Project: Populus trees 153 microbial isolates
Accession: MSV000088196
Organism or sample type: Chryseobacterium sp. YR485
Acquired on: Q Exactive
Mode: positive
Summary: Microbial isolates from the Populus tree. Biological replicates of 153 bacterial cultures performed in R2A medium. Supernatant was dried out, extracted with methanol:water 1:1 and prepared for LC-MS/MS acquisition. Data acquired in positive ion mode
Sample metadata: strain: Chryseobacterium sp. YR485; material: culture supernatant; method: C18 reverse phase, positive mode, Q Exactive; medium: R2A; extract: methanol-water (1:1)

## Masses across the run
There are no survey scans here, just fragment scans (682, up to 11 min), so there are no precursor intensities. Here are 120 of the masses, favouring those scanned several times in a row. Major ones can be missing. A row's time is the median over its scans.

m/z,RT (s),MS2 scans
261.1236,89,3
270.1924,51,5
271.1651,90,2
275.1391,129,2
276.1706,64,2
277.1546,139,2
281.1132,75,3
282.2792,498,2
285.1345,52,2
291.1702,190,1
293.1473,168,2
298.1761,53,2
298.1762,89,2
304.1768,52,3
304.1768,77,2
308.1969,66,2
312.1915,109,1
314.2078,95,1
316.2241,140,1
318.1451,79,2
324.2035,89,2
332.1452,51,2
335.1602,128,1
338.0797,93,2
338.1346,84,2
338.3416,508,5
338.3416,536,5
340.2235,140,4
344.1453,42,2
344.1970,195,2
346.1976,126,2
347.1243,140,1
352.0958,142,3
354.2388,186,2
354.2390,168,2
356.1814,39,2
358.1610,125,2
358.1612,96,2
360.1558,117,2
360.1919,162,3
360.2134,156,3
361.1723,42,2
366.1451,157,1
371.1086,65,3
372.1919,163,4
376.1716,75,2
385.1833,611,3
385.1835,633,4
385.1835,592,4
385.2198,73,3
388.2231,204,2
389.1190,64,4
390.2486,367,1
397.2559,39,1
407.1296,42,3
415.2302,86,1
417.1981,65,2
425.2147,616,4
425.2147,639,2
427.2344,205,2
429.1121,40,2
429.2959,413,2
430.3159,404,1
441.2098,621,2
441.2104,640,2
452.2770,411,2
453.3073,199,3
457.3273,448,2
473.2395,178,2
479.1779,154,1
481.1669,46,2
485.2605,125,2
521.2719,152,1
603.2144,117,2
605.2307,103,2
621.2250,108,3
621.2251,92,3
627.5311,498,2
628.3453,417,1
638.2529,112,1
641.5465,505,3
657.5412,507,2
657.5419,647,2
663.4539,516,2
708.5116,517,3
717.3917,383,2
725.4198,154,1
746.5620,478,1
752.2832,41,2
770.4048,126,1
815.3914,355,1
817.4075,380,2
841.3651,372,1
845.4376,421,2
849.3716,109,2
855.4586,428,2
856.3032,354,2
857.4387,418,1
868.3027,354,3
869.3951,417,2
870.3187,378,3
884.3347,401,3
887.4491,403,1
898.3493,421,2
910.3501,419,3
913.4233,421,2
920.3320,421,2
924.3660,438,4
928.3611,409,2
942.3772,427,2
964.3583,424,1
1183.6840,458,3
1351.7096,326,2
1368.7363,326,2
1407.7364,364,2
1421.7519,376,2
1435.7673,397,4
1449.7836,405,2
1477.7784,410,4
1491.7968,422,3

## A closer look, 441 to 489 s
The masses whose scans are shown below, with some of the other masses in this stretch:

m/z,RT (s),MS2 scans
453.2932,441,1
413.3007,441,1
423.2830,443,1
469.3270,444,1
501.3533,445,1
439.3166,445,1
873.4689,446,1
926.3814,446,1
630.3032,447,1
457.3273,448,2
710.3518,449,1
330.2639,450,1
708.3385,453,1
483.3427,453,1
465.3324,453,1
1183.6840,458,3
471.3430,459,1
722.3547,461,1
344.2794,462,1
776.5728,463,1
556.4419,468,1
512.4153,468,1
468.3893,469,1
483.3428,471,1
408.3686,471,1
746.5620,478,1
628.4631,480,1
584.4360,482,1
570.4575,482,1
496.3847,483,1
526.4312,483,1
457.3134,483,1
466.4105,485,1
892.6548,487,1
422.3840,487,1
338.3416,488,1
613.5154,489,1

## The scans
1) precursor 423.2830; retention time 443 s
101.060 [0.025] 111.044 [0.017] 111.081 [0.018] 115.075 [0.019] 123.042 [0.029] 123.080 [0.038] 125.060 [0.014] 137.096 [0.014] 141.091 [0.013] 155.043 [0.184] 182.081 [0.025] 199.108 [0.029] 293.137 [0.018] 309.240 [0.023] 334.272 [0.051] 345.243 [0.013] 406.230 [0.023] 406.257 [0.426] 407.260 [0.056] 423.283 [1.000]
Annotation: C21H40N2NaO5+; most likely C21H40N2O5 as [M+Na]+. No structure assigned. (p = 0.98).
Chance of each structure for C21H40N2O5 [M+Na]+:
- CCCCCCCCCCCCCCC(O)CC(=O)NC(CC(N)=O)C(=O)O (in silico): 0.08
- other: 0.92
Fragment ions:
- 101.060: C5H9O2+
- 111.044: C6H7O2+
- 111.081: C7H11O+
- 115.075: C6H11O2+
- 123.042: C5H8NaO2+
- 123.080: C8H11O+
- 155.043: C4H8N2NaO3+
- 182.081: C9H12NO3+
- 199.108: C9H15N2O3+
- 293.137: C14H22NaO5+
- 309.240: C17H34NaO3+
- 334.272: C19H37NNaO2+ loss of C2H3NO3
- 406.257: C21H37NNaO5+ loss of NH3
- 423.283: precursor

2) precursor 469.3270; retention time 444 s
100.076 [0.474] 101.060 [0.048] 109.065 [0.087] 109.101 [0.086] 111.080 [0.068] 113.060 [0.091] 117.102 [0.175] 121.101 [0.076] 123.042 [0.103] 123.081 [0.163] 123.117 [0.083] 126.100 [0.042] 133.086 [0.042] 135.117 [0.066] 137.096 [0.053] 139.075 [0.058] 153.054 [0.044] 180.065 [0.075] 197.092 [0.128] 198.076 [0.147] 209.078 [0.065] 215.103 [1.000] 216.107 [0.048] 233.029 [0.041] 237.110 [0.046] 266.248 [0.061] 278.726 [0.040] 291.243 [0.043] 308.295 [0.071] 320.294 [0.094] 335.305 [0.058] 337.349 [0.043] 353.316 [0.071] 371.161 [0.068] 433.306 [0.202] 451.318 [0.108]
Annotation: Best ion formula, uncertain: C25H45N2O6+. (p = 0.83).
Fragment ions:
- 100.076: C5H10NO+
- 101.060: C5H9O2+
- 109.065: C7H9O+
- 109.101: C8H13+
- 111.080: C7H11O+
- 113.060: C6H9O2+
- 117.102: C5H13N2O+
- 121.101: C9H13+
- 123.081: C8H11O+
- 123.117: C9H15+
- 135.117: C10H15+
- 137.096: C9H13O+
- 139.075: C8H11O2+
- 153.054: C8H9O3+
- 180.065: C9H10NO3+
- 197.092: C9H13N2O3+
- 198.076: C9H12NO4+
- 215.103: C9H15N2O4+
- 266.248: C17H32NO+
- 291.243: C18H31N2O+
- 308.295: C20H38NO+
- 320.294: C21H38NO+
- 335.305: C21H39N2O+
- 353.316: C21H41N2O2+
- 433.306: C25H41N2O4+ loss of 2 H2O
- 451.318: C25H43N2O5+ loss of H2O

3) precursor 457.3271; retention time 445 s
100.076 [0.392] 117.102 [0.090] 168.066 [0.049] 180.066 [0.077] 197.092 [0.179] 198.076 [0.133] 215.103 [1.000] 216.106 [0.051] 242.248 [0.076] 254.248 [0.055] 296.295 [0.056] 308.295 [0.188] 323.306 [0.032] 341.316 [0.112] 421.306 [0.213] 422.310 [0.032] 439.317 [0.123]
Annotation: C24H45N2O6+; most likely C24H44N2O6 as [M+H]+. No structure assigned. (p = 0.82).
Fragment ions:
- 100.076: C5H10NO+
- 117.102: C5H13N2O+
- 168.066: C8H10NO3+
- 180.066: C9H10NO3+
- 197.092: C9H13N2O3+
- 198.076: C9H12NO4+
- 215.103: C9H15N2O4+
- 242.248: C15H32NO+
- 254.248: C16H32NO+
- 296.295: C19H38NO+
- 308.295: C20H38NO+
- 341.316: C20H41N2O2+
- 421.306: C24H41N2O4+ loss of 2 H2O
- 439.317: C24H43N2O5+ loss of H2O

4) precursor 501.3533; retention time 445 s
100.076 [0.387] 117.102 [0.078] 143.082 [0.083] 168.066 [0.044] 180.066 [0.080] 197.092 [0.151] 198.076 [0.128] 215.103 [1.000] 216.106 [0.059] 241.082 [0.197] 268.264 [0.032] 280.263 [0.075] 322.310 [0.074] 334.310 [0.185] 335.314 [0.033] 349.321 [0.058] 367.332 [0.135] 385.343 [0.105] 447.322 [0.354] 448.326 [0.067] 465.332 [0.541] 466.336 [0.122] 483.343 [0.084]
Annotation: C26H49N2O7+; most likely C26H48N2O7 as [M+H]+. No structure assigned. (p = 0.87).
Fragment ions:
- 100.076: C5H10NO+
- 117.102: C5H13N2O+
- 143.082: C6H11N2O2+
- 168.066: C8H10NO3+
- 180.066: C9H10NO3+
- 197.092: C9H13N2O3+
- 198.076: C9H12NO4+
- 215.103: C9H15N2O4+
- 241.082: C10H13N2O5+
- 280.263: C18H34NO+
- 322.310: C21H40NO+
- 334.310: C22H40NO+
- 349.321: C22H41N2O+
- 367.332: C22H43N2O2+
- 385.343: C22H45N2O3+
- 447.322: C26H43N2O4+ loss of 3 H2O
- 465.332: C26H45N2O5+ loss of 2 H2O
- 483.343: C26H47N2O6+ loss of H2O

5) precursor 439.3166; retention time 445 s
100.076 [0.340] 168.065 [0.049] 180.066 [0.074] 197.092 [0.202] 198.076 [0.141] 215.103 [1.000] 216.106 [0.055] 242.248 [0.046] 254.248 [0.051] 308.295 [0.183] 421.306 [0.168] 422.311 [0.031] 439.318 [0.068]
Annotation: Comes out with scan 3, and together they fit one molecule, C24H44N2O6, as [M+H]+ there and [M+H-H2O]+ here. The ion is then C24H43N2O5+.
Fragment ions:
- 100.076: C5H10NO+
- 168.065: C8H10NO3+
- 180.066: C9H10NO3+
- 197.092: C9H13N2O3+
- 198.076: C9H12NO4+
- 215.103: C9H15N2O4+
- 242.248: C15H32NO+
- 254.248: C16H32NO+
- 308.295: C20H38NO+
- 421.306: C24H41N2O4+ loss of H2O
- 439.318: precursor

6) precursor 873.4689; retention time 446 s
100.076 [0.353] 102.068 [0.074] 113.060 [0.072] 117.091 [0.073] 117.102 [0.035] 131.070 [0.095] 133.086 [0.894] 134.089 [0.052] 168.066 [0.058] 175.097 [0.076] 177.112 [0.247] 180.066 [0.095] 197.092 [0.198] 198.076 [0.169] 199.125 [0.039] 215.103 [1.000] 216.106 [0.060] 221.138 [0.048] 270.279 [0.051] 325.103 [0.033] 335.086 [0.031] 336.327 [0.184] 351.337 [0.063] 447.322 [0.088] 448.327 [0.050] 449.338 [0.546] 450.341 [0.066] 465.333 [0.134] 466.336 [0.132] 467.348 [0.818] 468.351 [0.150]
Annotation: Low-mass fragments fit 168.066 C8H10NO3+, 133.086 C6H13O3+, 131.070 C6H11O3+, 117.091 C6H13O2+, 113.060 C6H9O2+, 100.076 C5H10NO+. Commonly read as 133.086 (polyethylene glycol unit), though other structures fit. No confident formula. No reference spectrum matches.

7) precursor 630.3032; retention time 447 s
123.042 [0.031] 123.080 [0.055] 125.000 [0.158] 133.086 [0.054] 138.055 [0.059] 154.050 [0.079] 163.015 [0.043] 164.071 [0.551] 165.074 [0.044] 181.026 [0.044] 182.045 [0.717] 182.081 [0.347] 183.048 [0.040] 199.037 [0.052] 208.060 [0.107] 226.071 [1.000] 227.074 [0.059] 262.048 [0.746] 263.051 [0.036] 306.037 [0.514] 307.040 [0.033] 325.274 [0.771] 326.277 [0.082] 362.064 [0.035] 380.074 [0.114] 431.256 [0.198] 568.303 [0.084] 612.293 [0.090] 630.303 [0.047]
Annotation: Tentative formulas, best first: C30H49NO11P+ 0.87; C35H45NNaO8+ 0.08. Assuming C30H49NO11P+: fragments: 612.293 C30H47NO10P+, 568.303 C29H47NO8P+, 431.256 C22H40O6P+, 380.074 C13H19NO10P+, 325.274 C20H37O3+, 306.037 C10H13NO8P+, 262.048 C9H13NO6P+, 226.071 C10H12NO5+, 208.060 C10H10NO4+, 199.037 C5H12O6P+, 182.081 C9H12NO3+, 182.045 C8H8NO4+, 181.026 C5H10O5P+, 164.071 C9H10NO2+, 163.015 C5H8O4P+, 154.050 C7H8NO3+, 138.055 C7H8NO2+, 133.086 C6H13O3+, 125.000 C2H6O4P+, 123.080 C8H11O+. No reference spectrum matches.

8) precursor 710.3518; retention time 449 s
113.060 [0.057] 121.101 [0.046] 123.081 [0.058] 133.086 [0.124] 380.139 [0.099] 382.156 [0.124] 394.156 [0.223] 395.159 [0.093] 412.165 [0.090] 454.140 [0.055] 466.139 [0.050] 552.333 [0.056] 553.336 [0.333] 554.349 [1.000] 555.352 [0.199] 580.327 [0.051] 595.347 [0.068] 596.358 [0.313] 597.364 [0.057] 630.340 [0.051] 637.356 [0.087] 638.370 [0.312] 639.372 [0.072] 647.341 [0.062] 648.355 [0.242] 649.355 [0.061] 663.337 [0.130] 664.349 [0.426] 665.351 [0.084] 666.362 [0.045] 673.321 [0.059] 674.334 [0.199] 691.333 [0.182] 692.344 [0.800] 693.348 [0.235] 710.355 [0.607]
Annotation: Best formula C38H46F3N5O5 as [M+H]+; not identified further.
Fragment ions:
- 113.060: C6H9O2+
- 121.101: C9H13+
- 123.081: C8H11O+
- 380.139: C24H18N3O2+
- 412.165: C25H22N3O3+
- 637.356: C36H47F2N4O4+ loss of C2FNO
- 638.370: C36H47F3N5O2+ loss of C2O3
- 663.337: C37H45F2N4O5+ loss of CH2FN
- 664.349: C37H45F3N5O3+ loss of CH2O2
- 666.362: C37H47F3N5O3+ loss of CO2
- 691.333: C38H44F3N5O4+•
- 692.344: C38H45F3N5O4+ loss of H2O
- 710.355: precursor

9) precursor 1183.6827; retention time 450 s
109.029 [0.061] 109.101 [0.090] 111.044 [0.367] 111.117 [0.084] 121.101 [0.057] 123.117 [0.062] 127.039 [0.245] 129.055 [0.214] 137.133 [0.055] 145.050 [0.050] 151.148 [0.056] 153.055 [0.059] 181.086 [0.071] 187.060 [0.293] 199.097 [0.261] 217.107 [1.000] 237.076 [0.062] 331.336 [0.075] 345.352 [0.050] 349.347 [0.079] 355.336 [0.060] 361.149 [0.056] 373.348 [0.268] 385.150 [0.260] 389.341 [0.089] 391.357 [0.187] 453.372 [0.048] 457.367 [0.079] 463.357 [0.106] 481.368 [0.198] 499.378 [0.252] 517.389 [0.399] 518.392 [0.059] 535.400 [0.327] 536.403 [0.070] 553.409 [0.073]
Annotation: Tentatively CCCCCCCCCCCC(=O)OC1C(OC2C(C)OC3OC4C(OC(CCCCC)CCCCCCCCCC(=O)OC3C2O)OC(C)C(O)C4O)OC(C)C(OC2OC(C)C(O)C(O)C2O)C1OC1OC(CO)C(O)C(O)C1O or a related isomer (C58H102O24, [M+H]+). (p = 0.50).
Fragment ions:
- 109.029: C6H5O2+
- 109.101: C8H13+
- 111.044: C6H7O2+
- 111.117: C8H15+
- 121.101: C9H13+
- 123.117: C9H15+
- 127.039: C6H7O3+
- 129.055: C6H9O3+
- 137.133: C10H17+
- 145.050: C6H9O4+
- 151.148: C11H19+
- 153.055: C8H9O3+
- 181.086: C10H13O3+
- 187.060: C8H11O5+
- 199.097: C10H15O4+
- 217.107: C10H17O5+
- 237.076: C12H13O5+
- 331.336: C24H43+
- 345.352: C25H45+
- 349.347: C24H45O+
- 355.336: C26H43+
- 361.149: C16H25O9+
- 373.348: C26H45O+
- 385.150: C18H25O9+
- 389.341: C26H45O2+
- 391.357: C26H47O2+
- 453.372: C31H49O2+
- 457.367: C30H49O3+
- 463.357: C32H47O2+
- 481.368: C32H49O3+
- 499.378: C32H51O4+
- 517.389: C32H53O5+

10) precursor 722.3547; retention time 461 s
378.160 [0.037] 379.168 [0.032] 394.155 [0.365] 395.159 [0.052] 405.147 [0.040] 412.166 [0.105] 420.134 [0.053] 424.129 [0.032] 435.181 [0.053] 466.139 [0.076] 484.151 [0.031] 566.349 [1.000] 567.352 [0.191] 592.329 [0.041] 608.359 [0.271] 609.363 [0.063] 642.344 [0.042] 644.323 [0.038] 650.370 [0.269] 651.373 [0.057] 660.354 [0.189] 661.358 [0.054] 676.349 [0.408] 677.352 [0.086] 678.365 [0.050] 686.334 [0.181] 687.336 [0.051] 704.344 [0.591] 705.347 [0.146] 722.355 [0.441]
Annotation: Losses from the precursor: H2O to 704.344, 2 H2O to 686.334, CH2O2 to 676.349. No confident formula. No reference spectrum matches.

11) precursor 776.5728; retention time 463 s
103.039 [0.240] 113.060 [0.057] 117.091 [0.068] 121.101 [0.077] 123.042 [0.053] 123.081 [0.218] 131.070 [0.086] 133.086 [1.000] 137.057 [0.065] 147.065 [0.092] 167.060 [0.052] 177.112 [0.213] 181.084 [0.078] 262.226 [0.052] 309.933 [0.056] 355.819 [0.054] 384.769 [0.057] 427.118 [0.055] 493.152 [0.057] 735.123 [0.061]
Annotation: Best ion formula, uncertain: C38H82NO14+. (p = 0.67).
Chance of each structure for C38H78O14 [M+NH4]+:
- CCCCCCCCCCCCOCCOCCOCCOCCOCCOCCOCCOCCOCCOCCOCCOCCOCCO: 0.33
- other: 0.67
Fragment ions:
- 103.039: C4H7O3+
- 113.060: C6H9O2+
- 117.091: C6H13O2+
- 121.101: C9H13+
- 123.081: C8H11O+
- 131.070: C6H11O3+
- 133.086: C6H13O3+
- 147.065: C6H11O4+
- 177.112: C8H17O4+

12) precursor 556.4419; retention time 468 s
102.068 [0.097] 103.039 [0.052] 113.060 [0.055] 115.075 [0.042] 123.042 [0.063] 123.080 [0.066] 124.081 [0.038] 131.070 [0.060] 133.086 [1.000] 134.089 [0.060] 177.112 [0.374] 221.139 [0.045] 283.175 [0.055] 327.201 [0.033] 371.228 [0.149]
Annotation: Tentatively Octaethylene glycol monododecyl ether, CCCCCCCCCCCCOCCOCCOCCOCCOCCOCCOCCOCCO or a related isomer (C28H58O9, [M+NH4]+). (p = 0.65).
Fragment ions:
- 103.039: C4H7O3+
- 113.060: C6H9O2+
- 115.075: C6H11O2+
- 123.080: C8H11O+
- 131.070: C6H11O3+
- 133.086: C6H13O3+
- 177.112: C8H17O4+
- 221.139: C10H21O5+
- 283.175: C12H27O7+
- 371.228: C16H35O9+

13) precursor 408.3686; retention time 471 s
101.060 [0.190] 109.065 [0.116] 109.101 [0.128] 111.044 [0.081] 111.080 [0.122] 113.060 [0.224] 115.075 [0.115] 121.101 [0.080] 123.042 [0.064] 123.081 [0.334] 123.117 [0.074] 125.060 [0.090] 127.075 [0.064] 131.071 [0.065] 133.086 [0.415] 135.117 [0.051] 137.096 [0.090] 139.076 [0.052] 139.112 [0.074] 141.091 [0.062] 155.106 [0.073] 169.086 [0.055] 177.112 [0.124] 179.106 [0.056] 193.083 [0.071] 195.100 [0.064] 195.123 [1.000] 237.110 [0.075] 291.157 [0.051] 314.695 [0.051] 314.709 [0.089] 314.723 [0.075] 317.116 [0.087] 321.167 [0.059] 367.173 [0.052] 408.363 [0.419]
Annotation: Tentatively 2-[2-[2-(2-tetradecoxyethoxy)ethoxy]ethoxy]ethanol, CCCCCCCCCCCCCCOCCOCCOCCOCCO or a related isomer (C22H46O5, [M+NH4]+). (p = 0.63).
Fragment ions:
- 101.060: C5H9O2+
- 109.065: C7H9O+
- 109.101: C8H13+
- 111.044: C6H7O2+
- 111.080: C7H11O+
- 113.060: C6H9O2+
- 115.075: C6H11O2+
- 121.101: C9H13+
- 123.081: C8H11O+
- 123.117: C9H15+
- 125.060: C7H9O2+
- 127.075: C7H11O2+
- 131.071: C6H11O3+
- 135.117: C10H15+
- 137.096: C9H13O+
- 139.076: C8H11O2+
- 139.112: C9H15O+
- 141.091: C8H13O2+
- 155.106: C9H15O2+
- 195.123: C8H19O5+

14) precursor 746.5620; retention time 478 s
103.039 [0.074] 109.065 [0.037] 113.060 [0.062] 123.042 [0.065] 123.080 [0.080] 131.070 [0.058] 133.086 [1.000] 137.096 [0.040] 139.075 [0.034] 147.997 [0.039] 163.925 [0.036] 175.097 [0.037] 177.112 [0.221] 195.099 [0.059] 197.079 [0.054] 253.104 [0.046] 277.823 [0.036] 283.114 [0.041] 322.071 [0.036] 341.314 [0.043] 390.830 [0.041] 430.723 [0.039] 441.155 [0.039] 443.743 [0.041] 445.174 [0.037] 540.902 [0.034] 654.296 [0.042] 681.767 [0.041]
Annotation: C37H80NO13+; most likely C37H76O13 as [M+NH4]+. No structure assigned. (p = 0.74).
Chance of each structure for C37H76O13 [M+NH4]+:
- CCCCCCCCCCCCCOCCOCCOCCOCCOCCOCCOCCOCCOCCOCCOCCOCCO: 0.19
- CC(C)CCCCCCCCCCOCCOCCOCCOCCOCCOCCOCCOCCOCCOCCOCCOCCO: 0.05
- other: 0.76
Fragment ions:
- 103.039: C4H7O3+
- 113.060: C6H9O2+
- 123.080: C8H11O+
- 131.070: C6H11O3+
- 133.086: C6H13O3+
- 137.096: C9H13O+
- 177.112: C8H17O4+

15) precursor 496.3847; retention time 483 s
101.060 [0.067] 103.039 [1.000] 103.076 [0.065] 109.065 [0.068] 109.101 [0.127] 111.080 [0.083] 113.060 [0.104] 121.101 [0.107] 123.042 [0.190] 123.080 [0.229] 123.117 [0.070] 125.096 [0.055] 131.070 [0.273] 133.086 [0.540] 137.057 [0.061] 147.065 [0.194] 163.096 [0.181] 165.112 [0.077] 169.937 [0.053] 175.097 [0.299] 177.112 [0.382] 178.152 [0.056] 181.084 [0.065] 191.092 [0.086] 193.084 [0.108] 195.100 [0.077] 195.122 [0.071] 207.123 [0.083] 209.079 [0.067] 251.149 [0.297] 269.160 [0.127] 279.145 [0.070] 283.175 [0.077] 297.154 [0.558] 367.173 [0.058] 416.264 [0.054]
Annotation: C25H54NO8+; most likely C25H50O8 as [M+NH4]+. No structure assigned. (p = 0.89).
Fragment ions:
- 101.060: C5H9O2+
- 103.039: C4H7O3+
- 103.076: C5H11O2+
- 109.065: C7H9O+
- 109.101: C8H13+
- 111.080: C7H11O+
- 113.060: C6H9O2+
- 121.101: C9H13+
- 123.080: C8H11O+
- 123.117: C9H15+
- 125.096: C8H13O+
- 131.070: C6H11O3+
- 133.086: C6H13O3+
- 147.065: C6H11O4+
- 163.096: C7H15O4+
- 165.112: C7H17O4+
- 175.097: C8H15O4+
- 177.112: C8H17O4+
- 191.092: C8H15O5+
- 195.122: C8H19O5+
- 207.123: C9H19O5+
- 251.149: C11H23O6+
- 269.160: C11H25O7+
- 283.175: C12H27O7+
- 297.154: C12H25O8+

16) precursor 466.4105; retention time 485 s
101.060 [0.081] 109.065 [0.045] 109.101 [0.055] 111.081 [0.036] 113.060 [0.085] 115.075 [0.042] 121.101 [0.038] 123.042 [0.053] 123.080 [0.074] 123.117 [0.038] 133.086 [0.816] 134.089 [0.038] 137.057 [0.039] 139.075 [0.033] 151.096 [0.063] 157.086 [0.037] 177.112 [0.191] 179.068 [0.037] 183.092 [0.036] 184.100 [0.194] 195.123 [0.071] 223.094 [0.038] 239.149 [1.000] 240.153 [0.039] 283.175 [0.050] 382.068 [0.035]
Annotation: Best ion formula, uncertain: C25H56NO6+. (p = 0.57).
Chance of each structure for C25H52O6 [M+NH4]+:
- CCCCCCCCCCCCCCCOCCOCCOCCOCCOCCO: 0.22
- CCCCCCCCCCCCCC(C)OCCOCCOCCOCCOCCO (in silico): 0.03
- other: 0.75
Fragment ions:
- 101.060: C5H9O2+
- 109.065: C7H9O+
- 109.101: C8H13+
- 113.060: C6H9O2+
- 115.075: C6H11O2+
- 123.080: C8H11O+
- 151.096: C6H15O4+
- 195.123: C8H19O5+
- 239.149: C10H23O6+

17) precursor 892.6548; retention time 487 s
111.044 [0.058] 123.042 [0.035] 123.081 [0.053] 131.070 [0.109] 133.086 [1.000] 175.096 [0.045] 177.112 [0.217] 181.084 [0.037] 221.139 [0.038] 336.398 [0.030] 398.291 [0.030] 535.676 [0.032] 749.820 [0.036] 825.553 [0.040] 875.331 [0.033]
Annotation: Tentatively CCCCCCCCCCCCCCOCCOCCOCCOCCOCCOCCOCCOCCOCCOCCOCCOCCOCCOCCOCCO or a related isomer (C44H90O16, [M+NH4]+). (p = 0.51).
Chance of each structure for C44H90O16 [M+NH4]+:
- CCCCCCCCCCCCCCOCCOCCOCCOCCOCCOCCOCCOCCOCCOCCOCCOCCOCCOCCOCCO: 0.36
- other: 0.64
Fragment ions:
- 111.044: C6H7O2+
- 123.081: C8H11O+
- 131.070: C6H11O3+
- 133.086: C6H13O3+
- 175.096: C8H15O4+
- 177.112: C8H17O4+

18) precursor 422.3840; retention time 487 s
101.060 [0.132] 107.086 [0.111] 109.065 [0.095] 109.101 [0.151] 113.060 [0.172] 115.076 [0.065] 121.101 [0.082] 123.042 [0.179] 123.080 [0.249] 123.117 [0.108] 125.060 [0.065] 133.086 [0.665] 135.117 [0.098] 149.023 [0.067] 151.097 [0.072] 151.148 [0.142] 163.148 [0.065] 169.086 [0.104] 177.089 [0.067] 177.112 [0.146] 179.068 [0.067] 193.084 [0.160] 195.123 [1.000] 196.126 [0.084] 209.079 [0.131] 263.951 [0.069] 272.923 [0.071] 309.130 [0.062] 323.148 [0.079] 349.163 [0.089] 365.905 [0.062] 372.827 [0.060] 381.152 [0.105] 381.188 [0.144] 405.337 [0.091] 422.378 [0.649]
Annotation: Low-mass fragments fit 163.148 C12H19+, 151.148 C11H19+, 151.097 C6H15O4+, 135.117 C10H15+, 133.086 C6H13O3+, 125.060 C7H9O2+, 123.117 C9H15+, 123.080 C8H11O+, 121.101 C9H13+, 115.076 C6H11O2+, 113.060 C6H9O2+, 109.101 C8H13+, 109.065 C7H9O+, 107.086 C8H11+, 101.060 C5H9O2+. Commonly read as 133.086 (polyethylene glycol unit), though other structures fit. No confident formula. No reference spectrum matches.

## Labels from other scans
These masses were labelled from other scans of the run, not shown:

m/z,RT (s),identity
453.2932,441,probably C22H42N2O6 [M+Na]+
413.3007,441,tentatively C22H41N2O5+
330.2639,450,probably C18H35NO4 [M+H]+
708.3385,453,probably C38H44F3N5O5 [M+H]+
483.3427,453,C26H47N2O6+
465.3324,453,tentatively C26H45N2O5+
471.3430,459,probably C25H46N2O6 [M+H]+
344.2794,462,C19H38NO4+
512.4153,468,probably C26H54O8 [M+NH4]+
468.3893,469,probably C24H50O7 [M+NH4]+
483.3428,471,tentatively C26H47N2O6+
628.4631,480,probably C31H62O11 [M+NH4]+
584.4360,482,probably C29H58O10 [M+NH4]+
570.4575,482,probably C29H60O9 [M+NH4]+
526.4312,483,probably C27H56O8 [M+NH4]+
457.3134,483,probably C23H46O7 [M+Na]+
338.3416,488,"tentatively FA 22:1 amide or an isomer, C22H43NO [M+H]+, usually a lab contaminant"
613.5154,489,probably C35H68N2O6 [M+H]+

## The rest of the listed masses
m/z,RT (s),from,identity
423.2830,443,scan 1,probably C21H40N2O5 [M+Na]+
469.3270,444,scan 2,tentatively C25H45N2O6+
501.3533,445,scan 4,probably C26H48N2O7 [M+H]+
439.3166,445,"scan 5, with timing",probably [M+H-H2O]+ of the molecule that gives 457.3273 (C24H44N2O6)
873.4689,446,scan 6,unknown
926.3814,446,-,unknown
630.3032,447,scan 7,unknown
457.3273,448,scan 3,probably C24H44N2O6 [M+H]+
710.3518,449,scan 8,probably C38H46F3N5O5 [M+H]+
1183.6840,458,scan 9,"tentatively CCCCCCCCCCCC(=O)OC1C(OC2C(C)OC3OC4C(OC(CCCCC)CCCCCCCCCC(=O)OC3C2O)OC(C)C(O)C4O)OC(C)C(OC2OC(C)C(O)C(O)C2O)C1OC1OC(CO)C(O)C(O)C1O or an isomer, C58H102O24 [M+H]+"
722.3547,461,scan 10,unknown
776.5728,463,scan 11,tentatively C38H82NO14+
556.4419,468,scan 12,"tentatively Octaethylene glycol monododecyl ether or an isomer, C28H58O9 [M+NH4]+, usually a lab contaminant"
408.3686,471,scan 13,"tentatively 2-[2-[2-(2-tetradecoxyethoxy)ethoxy]ethoxy]ethanol or an isomer, C22H46O5 [M+NH4]+, usually a lab contaminant"
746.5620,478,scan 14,probably C37H76O13 [M+NH4]+
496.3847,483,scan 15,probably C25H50O8 [M+NH4]+
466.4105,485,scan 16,tentatively C25H56NO6+
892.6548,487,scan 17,"tentatively CCCCCCCCCCCCCCOCCOCCOCCOCCOCCOCCOCCOCCOCCOCCOCCOCCOCCOCCOCCO or an isomer, C44H90O16 [M+NH4]+, usually a lab contaminant"
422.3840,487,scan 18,unknown

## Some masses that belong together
- At 448 s, 2 masses probably come from one molecule, C24H44N2O6: 457.3273 [M+H]+ and 439.3166 [M+H-H2O]+.